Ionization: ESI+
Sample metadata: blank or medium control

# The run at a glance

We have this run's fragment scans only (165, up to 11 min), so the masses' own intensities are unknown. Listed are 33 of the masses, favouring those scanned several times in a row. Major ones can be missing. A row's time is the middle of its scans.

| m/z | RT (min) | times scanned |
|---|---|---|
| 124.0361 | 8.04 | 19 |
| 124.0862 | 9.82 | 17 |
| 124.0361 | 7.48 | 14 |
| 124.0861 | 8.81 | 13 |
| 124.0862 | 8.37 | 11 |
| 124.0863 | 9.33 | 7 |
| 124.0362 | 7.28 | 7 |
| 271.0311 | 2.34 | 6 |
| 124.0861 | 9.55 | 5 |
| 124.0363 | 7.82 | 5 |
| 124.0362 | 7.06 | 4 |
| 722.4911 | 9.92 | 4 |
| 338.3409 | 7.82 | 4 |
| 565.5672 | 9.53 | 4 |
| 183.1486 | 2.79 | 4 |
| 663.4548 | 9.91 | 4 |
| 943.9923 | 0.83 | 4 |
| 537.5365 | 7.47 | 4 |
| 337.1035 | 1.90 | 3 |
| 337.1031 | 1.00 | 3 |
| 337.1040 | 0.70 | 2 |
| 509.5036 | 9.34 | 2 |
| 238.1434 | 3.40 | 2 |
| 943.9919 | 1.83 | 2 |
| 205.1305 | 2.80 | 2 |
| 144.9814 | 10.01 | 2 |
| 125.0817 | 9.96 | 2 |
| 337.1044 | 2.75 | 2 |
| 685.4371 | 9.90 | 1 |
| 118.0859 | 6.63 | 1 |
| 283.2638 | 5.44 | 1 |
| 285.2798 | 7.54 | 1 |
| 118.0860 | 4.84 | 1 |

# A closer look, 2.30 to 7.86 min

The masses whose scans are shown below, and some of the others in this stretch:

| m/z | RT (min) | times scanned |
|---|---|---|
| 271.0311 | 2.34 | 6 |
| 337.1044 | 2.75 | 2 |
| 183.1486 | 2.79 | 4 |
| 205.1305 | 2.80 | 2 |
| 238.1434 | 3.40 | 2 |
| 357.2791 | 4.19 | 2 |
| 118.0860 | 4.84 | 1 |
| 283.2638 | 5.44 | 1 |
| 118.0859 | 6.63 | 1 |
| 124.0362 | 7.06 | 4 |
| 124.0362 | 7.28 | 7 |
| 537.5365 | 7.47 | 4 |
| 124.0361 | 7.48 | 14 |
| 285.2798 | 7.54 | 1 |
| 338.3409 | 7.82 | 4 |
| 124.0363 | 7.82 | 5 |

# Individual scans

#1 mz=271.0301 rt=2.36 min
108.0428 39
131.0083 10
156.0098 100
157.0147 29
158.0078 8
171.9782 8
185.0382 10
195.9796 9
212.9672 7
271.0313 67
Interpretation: [M+H]+ of C9H10N4O2S2, probably sulfamethizole, Cc1nnc(NS(=O)(=O)c2ccc(N)cc2)s1. Confidence 0.90. Likely class: Benzene and substituted derivatives.
Candidates for C9H10N4O2S2 [M+H]+, with the chance of each: sulfamethizole, Cc1nnc(NS(=O)(=O)c2ccc(N)cc2)s1 (90%) | none of these (10%)

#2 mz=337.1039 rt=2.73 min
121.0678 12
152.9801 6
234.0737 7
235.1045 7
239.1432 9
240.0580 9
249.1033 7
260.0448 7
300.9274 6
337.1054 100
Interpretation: The ion is C18H18NaO5+. Another ion of the same compound would help confirm this.

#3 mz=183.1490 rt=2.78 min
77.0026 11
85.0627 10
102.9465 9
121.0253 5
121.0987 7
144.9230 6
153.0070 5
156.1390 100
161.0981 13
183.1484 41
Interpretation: Precursor loses HCN to 156.1390. Ion formula probably C10H19N2O+. Confidence 0.56.

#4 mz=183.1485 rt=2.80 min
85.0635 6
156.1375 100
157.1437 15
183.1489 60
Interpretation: Precursor loses HCN to 156.1375. Likely formula C10H18N2O ([M+H]+, ion C10H19N2O+). This scan alone may not settle the call. Confidence 0.92.

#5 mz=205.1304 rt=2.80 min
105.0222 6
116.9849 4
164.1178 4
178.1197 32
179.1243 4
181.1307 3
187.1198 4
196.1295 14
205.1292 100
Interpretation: Elutes with scan 4, and together they fit one molecule, C10H18N2O, as [M+H]+ there and [M+Na]+ here. Without that clue: Precursor loses H2O to 187.1198, HCN to 178.1197.

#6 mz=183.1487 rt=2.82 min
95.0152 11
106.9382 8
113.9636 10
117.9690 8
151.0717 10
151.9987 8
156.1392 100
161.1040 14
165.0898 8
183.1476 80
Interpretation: Likely formula C10H18N2O ([M+H]+, ion C10H19N2O+). Confidence 0.81.

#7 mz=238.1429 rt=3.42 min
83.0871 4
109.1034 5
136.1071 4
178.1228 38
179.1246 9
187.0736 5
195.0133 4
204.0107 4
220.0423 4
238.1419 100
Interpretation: The ion is C13H20NO3+. This scan alone may not settle the call.

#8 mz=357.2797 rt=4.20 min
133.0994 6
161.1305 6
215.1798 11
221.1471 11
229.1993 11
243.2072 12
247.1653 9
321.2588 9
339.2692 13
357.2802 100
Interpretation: Precursor loses H2O to 339.2692, 2 H2O to 321.2588. Fragment formulas: 339.2692 C24H35O+, 321.2588 C24H33+, 215.1798 C16H23+. The ion is C24H37O2+.

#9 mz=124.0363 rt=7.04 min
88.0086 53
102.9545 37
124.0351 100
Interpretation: Ion formula probably C4H7NNaO2+. This scan alone may not settle the call.

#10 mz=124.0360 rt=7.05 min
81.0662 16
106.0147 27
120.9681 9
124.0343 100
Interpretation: Ion formula probably C4H7NNaO2+. This scan alone may not settle the call.

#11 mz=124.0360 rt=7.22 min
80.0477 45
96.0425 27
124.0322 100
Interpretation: Ion formula probably C4H7NNaO2+. This scan alone may not settle the call. Confidence 0.67.

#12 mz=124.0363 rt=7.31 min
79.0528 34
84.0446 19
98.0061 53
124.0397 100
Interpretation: Ion formula probably C4H7NNaO2+. This scan alone may not settle the call.

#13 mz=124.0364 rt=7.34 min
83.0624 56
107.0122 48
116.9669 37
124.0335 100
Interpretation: Ion formula probably C4H7NNaO2+. This scan alone may not settle the call.

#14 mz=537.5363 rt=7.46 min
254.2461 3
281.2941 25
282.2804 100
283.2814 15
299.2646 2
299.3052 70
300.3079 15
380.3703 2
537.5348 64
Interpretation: Peaks explained: 299.3052 C18H39N2O+, 282.2804 C18H36NO+. Tentatively N-[2-(hexadecanoylamino)ethyl]hexadecanamide, CCCCCCCCCCCCCCCC(=O)NCCNC(=O)CCCCCCCCCCCCCCC or a related isomer (C34H68N2O2, [M+H]+). Confidence 0.67. Likely class: Fatty Acyls.

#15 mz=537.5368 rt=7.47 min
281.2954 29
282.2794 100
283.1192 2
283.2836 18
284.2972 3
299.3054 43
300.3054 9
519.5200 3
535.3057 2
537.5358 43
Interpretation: Assigned product ions: 299.3054 C18H39N2O+, 282.2794 C18H36NO+. Tentatively N-[2-(hexadecanoylamino)ethyl]hexadecanamide, CCCCCCCCCCCCCCCC(=O)NCCNC(=O)CCCCCCCCCCCCCCC or a related isomer (C34H68N2O2, [M+H]+). Confidence 0.67. Likely class: Fatty Acyls.

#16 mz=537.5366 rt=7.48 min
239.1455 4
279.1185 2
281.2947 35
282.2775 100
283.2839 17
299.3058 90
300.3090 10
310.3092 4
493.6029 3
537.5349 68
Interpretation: Tentatively N-[2-(hexadecanoylamino)ethyl]hexadecanamide, CCCCCCCCCCCCCCCC(=O)NCCNC(=O)CCCCCCCCCCCCCCC or a related isomer (C34H68N2O2, [M+H]+). Confidence 0.65. Likely class: Fatty Acyls.

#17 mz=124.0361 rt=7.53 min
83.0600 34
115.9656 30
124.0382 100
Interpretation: Ion formula probably C4H7NNaO2+. This scan alone may not settle the call.

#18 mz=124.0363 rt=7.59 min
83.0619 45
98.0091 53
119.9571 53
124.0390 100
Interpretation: Ion formula probably C4H7NNaO2+. This scan alone may not settle the call.

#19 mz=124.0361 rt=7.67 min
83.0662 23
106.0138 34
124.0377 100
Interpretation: Ion formula probably C4H7NNaO2+. This scan alone may not settle the call.

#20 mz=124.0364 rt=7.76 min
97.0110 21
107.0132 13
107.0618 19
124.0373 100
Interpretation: Ion formula probably C4H7NNaO2+. This scan alone may not settle the call.

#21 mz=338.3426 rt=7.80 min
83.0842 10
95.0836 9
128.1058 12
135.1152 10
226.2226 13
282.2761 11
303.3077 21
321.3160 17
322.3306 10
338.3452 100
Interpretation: Precursor loses NH3 to 321.3160.

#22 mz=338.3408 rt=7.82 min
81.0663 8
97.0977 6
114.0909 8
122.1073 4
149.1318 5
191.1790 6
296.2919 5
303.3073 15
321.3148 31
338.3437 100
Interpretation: Precursor loses NH3 to 321.3148, C3H6 to 296.2919. The ion is C22H44NO+. This scan alone may not settle the call.

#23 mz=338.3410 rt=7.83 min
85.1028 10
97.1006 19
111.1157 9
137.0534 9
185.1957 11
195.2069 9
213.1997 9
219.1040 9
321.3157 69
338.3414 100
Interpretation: Peaks explained: 321.3157 C22H41O+, 111.1157 C8H15+, 97.1006 C7H13+. Ion formula probably C22H44NO+.

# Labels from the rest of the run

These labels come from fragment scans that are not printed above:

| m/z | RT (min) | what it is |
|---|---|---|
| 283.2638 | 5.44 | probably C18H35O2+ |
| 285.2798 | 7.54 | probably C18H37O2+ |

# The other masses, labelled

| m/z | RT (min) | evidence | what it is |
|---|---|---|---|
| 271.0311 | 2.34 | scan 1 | likely sulfamethizole, C9H10N4O2S2 [M+H]+, often an added standard |
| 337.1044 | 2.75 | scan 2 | probably C18H18NaO5+ |
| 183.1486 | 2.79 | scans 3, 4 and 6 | probably C10H18N2O [M+H]+ |
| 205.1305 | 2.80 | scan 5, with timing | probably [M+Na]+ of the molecule that gives 183.1486 (C10H18N2O) |
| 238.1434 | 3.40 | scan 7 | probably C13H20NO3+ |
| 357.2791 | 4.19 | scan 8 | probably C24H37O2+ |
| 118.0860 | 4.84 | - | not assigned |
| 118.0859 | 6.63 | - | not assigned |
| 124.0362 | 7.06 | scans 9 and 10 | tentatively C4H7NNaO2+ |
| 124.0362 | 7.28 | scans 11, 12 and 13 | tentatively C4H7NNaO2+ |
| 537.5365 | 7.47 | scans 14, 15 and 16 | tentatively N-[2-(hexadecanoylamino)ethyl]hexadecanamide or an isomer, C34H68N2O2 [M+H]+, usually a lab contaminant |
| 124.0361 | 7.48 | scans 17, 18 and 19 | tentatively C4H7NNaO2+ |
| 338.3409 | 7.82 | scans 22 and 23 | probably C22H44NO+ |
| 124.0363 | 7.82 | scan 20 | tentatively C4H7NNaO2+ |

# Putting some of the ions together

- At 2.79 min, 2 masses probably come from one molecule, C10H18N2O: 183.1486 [M+H]+ and 205.1305 [M+Na]+.